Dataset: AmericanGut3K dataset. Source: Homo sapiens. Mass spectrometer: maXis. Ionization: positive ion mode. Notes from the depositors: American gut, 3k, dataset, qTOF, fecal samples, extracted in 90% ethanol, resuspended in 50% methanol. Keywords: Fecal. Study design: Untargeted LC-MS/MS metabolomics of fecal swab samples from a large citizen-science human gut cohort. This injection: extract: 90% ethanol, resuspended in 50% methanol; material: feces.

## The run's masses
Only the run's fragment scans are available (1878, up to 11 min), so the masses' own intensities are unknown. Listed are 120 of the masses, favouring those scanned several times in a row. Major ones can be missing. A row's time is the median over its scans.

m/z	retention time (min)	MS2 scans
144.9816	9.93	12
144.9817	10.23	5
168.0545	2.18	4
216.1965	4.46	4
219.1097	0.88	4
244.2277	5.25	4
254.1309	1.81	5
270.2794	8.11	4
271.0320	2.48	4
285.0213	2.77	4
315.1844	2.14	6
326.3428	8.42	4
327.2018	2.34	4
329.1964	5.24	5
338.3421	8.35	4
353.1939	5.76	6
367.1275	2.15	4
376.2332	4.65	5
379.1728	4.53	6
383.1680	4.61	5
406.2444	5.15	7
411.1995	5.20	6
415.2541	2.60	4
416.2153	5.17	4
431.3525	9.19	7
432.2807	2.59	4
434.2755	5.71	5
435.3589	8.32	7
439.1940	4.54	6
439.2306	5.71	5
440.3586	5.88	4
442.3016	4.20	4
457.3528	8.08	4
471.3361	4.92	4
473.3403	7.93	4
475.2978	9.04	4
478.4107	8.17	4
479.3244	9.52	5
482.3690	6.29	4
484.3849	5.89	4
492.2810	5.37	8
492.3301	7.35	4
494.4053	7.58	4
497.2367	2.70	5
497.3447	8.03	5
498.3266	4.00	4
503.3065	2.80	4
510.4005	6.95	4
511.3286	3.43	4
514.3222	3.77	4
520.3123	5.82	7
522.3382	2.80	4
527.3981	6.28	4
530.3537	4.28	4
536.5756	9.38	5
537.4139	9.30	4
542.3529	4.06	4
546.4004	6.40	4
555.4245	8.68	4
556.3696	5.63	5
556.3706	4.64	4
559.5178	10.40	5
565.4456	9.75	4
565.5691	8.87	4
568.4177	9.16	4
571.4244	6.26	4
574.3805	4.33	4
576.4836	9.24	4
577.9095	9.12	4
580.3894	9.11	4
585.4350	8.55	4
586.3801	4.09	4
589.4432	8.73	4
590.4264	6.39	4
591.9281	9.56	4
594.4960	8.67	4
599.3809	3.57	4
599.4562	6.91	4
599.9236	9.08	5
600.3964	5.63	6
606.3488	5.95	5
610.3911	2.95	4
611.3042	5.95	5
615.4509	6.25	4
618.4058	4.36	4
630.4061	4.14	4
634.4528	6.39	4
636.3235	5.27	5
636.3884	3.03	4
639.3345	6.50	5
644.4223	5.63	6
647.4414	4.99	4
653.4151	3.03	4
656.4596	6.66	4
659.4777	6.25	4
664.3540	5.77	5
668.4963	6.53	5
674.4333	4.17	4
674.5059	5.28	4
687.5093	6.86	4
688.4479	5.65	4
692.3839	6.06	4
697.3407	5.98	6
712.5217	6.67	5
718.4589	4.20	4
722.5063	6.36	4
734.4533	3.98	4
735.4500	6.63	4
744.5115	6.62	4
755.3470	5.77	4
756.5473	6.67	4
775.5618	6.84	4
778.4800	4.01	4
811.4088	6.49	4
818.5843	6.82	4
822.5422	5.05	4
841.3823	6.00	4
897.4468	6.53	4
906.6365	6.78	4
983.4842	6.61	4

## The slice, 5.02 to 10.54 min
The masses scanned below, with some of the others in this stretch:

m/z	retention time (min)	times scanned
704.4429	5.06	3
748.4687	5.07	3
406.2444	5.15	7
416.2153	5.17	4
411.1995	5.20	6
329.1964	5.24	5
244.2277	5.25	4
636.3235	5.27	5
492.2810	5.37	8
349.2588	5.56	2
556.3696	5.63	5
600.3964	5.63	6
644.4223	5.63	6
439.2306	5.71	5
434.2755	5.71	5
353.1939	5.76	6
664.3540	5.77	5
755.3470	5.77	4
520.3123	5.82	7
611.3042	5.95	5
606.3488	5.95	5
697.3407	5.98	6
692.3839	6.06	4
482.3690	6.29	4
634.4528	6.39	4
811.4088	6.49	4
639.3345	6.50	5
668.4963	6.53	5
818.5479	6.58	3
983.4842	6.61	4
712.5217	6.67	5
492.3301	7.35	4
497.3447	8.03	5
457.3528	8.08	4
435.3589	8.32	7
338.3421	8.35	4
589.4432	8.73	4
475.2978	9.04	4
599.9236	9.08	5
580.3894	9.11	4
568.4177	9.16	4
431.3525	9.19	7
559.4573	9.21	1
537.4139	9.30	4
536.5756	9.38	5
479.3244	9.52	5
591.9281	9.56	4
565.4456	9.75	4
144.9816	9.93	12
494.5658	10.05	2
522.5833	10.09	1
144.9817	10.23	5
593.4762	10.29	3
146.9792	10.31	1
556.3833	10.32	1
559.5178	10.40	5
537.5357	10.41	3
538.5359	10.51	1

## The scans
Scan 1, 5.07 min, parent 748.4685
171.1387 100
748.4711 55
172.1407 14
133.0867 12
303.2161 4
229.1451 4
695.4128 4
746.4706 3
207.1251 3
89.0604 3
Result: Likely formula C34H66O16 ([M+NH4]+, ion C34H70NO16+). Estimated probability 0.93.
Peak formulas, by exact mass:
  171.1387 C10H19O2+
  303.2161 C16H31O5+
  748.4711 precursor
Chance of each structure for C34H66O16 [M+NH4]+:
  CCCCCCCC(=O)OCCOCCOCCOCCOCCOCCOCCOCCOCCOCCOCCOCCOCC(=O)O, p=46%
  something else, p=54%

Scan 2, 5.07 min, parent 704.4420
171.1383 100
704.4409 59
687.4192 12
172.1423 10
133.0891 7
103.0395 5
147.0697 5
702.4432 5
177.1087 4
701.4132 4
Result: Likely formula C32H62O15 ([M+NH4]+, ion C32H66NO15+). Estimated probability 0.92. Class: Carboxylic acids and derivatives.
Peak formulas, by exact mass:
  103.0395 C4H7O3+
  171.1383 C10H19O2+
  687.4192 C32H63O15+ loss of NH3
  704.4409 precursor
Chance of each structure for C32H62O15 [M+NH4]+:
  CCCCCCCC(=O)OCCOCCOCCOCCOCCOCCOCCOCCOCCOCCOCCOCC(=O)O, p=54%
  CCCCCCCC(=O)OCCOC(=O)COCCOCCOCCOCCOCCOCCOCCOCCOCCOCCO (in silico), p=3%
  something else, p=43%

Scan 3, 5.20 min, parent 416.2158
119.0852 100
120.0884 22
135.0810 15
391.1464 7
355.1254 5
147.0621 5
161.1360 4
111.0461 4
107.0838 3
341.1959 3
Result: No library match. No formula scored well. By mass alone: 135.0810 C9H11O+, 119.0852 C9H11+.

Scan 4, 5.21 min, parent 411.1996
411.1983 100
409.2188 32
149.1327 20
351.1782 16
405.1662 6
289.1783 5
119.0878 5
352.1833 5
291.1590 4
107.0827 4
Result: Likely formula C19H32O8 ([M+Na]+, ion C19H32NaO8+). Estimated probability 0.94. Class: Carboxylic acids and derivatives.
Peak formulas, by exact mass:
  149.1327 C11H17+
  291.1590 C17H23O4+
  351.1782 C17H28NaO6+ loss of C2H4O2
  411.1983 precursor

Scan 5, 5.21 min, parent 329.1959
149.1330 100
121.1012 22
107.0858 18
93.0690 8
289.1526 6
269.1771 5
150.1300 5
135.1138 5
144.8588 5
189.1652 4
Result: Likely formula C17H28O6 ([M+H]+, ion C17H29O6+). Estimated probability 0.84. Class: Carboxylic acids and derivatives. A better scan would help confirm this.
Peak formulas, by exact mass:
  93.0690 C7H9+
  107.0858 C8H11+
  121.1012 C9H13+
  149.1330 C11H17+

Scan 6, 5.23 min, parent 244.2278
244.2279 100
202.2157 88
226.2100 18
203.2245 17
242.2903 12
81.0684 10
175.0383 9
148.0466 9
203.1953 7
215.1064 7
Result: The ion is C14H30NO2+. A better scan would help confirm this. Estimated probability 0.96.
Peak formulas, by exact mass:
  202.2157 C12H28NO+ loss of C2H2O
  244.2279 precursor

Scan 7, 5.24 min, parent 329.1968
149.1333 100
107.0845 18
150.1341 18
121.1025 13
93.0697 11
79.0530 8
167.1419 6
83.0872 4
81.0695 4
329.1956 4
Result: The ion is C17H29O6+. A better scan would help confirm this.

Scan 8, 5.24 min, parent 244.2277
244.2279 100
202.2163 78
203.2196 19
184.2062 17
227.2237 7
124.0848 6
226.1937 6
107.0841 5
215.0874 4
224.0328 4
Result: The ion is C14H30NO2+. A better scan would help confirm this. Estimated probability 0.96.
Peak formulas, by exact mass:
  184.2062 C12H26N+ loss of C2H4O2
  202.2163 C12H28NO+ loss of C2H2O
  244.2279 precursor

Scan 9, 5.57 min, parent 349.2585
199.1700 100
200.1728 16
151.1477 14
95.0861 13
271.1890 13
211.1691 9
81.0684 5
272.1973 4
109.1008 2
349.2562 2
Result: The ion is C18H37O6+. Estimated probability 1.00. Class: Fatty Acyls. May be an in-source fragment.
Peak formulas, by exact mass:
  95.0861 C7H11+
  151.1477 C11H19+
  199.1700 C12H23O2+
  271.1890 C15H27O4+
  349.2562 precursor

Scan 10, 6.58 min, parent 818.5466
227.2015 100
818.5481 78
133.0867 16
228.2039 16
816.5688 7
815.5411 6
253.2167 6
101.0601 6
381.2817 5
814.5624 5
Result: Likely formula C39H76O16 ([M+NH4]+, ion C39H80NO16+). Estimated probability 0.91.
Peak formulas, by exact mass:
  101.0601 C5H9O2+
  227.2015 C14H27O2+
  253.2167 C16H29O2+
  381.2817 C19H41O7+
  818.5481 precursor

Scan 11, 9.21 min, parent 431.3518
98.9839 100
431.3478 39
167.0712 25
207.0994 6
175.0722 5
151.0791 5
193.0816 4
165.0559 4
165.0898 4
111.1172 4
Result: Best ion formula, uncertain: C28H47O3+. A better scan would help confirm this. Much of the strong signal is not assigned to this ion.

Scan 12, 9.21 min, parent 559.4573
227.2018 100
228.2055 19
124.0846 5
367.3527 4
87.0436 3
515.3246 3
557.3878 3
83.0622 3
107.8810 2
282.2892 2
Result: Best ion formula, uncertain: C32H63O7+. A better scan would help confirm this.

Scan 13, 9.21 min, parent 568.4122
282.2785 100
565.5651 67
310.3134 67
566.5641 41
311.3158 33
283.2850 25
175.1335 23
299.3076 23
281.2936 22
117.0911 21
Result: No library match. No formula scored well. By mass alone: 117.0911 C6H13O2+.

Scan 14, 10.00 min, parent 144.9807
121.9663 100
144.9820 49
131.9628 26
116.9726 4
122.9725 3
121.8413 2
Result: Reads as inorganic or metal-containing ion. Estimated probability 0.80.

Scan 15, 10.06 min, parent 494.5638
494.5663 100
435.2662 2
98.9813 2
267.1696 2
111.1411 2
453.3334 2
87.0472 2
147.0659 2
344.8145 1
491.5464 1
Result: Best ion formula, uncertain: C34H72N+. A better scan would help confirm this.

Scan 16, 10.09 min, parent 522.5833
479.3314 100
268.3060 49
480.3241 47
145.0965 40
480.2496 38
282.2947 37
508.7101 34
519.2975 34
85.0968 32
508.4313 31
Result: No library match. No formula scored well. By mass alone: 145.0965 C6H13N2O2+.

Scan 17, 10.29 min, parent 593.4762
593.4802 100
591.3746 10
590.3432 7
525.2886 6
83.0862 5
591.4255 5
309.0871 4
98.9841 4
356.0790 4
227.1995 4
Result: Best ion formula, uncertain: C36H65O6+. A better scan would help confirm this.

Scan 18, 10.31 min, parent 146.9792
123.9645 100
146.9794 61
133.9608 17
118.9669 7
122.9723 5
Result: Reads as inorganic or metal-containing ion. Estimated probability 0.80.

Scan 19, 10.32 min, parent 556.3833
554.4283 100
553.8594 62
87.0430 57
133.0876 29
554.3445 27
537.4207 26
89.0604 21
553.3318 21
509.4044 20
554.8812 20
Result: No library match. No formula scored well. By mass alone: 89.0604 C4H9O2+, 87.0430 C4H7O2+.

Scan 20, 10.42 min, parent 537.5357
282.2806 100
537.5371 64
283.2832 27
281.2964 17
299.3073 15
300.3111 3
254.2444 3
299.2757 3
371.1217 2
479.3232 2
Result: The ion is C34H69N2O2+. A better scan would help confirm this.

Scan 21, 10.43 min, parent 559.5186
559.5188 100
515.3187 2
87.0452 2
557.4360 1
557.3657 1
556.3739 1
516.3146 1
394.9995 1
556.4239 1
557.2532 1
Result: Best ion formula, uncertain: C34H68N2NaO2+. This ion alone may not settle the call.

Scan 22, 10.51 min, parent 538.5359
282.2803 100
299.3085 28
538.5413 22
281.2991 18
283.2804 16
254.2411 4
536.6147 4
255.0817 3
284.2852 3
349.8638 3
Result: Likely formula C34H68N2O2 ([M+H]+, ion C34H69N2O2+). What was isolated is the M+1 isotope of that ion. Estimated probability 0.70.

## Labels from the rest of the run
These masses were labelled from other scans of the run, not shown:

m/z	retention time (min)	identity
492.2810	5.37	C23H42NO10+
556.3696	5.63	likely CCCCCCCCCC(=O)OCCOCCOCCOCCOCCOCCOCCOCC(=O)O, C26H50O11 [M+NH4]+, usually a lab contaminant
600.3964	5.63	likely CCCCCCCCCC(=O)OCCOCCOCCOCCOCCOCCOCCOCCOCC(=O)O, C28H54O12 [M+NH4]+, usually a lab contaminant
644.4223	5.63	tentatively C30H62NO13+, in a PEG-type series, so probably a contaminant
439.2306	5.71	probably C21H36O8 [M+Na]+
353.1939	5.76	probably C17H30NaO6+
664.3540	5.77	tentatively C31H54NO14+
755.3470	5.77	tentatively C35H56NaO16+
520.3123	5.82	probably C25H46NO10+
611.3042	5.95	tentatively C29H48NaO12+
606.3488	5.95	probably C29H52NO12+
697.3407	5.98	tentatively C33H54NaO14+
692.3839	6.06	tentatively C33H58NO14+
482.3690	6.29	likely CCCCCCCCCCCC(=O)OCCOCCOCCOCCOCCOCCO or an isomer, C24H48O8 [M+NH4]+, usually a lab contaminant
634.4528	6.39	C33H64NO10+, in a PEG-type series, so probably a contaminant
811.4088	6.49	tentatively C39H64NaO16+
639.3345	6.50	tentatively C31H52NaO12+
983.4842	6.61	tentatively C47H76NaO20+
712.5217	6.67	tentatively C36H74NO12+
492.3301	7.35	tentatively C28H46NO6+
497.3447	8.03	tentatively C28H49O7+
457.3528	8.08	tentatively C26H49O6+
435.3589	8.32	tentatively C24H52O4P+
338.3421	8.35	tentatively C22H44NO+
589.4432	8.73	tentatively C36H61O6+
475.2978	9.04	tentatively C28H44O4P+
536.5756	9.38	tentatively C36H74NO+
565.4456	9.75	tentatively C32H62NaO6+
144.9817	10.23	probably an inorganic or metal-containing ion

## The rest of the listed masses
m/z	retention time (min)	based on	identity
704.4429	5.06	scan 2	probably C32H62O15 [M+NH4]+, in a PEG-type series, so probably a contaminant
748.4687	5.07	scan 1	probably C34H66O16 [M+NH4]+, in a PEG-type series, so probably a contaminant
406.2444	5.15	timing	probably [M+NH4]+ of the molecule that gives 411.1995 (C19H32O8)
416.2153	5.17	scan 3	unlabelled
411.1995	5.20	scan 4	probably C19H32O8 [M+Na]+
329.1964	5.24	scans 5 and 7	probably C17H28O6 [M+H]+
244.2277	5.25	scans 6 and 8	probably C14H30NO2+
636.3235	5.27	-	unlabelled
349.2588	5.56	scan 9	C18H37O6+
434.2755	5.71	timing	probably [M+NH4]+ of the molecule that gives 439.2306 (C21H36O8)
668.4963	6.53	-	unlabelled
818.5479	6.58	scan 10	probably C39H76O16 [M+NH4]+
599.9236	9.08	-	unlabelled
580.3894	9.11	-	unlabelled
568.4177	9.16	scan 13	unlabelled
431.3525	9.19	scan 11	tentatively C28H47O3+ (the spectrum may be mixed)
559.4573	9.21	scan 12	tentatively C32H63O7+
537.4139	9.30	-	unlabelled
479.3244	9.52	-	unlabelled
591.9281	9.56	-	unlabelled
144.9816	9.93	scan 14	probably an inorganic or metal-containing ion
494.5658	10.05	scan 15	tentatively C34H72N+
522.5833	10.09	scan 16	unlabelled
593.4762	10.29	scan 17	tentatively C36H65O6+
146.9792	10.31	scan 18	probably an inorganic or metal-containing ion
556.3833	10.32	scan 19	unlabelled
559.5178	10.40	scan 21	tentatively C34H68N2NaO2+
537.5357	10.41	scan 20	probably C34H69N2O2+
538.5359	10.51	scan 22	perhaps an isotope peak of C34H69N2O2+

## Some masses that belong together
- At 5.20 min, 2 masses probably come from one molecule, C19H32O8: 411.1995 [M+Na]+ and 406.2444 [M+NH4]+.
- At 5.71 min, 2 masses probably come from one molecule, C21H36O8: 439.2306 [M+Na]+ and 434.2755 [M+NH4]+.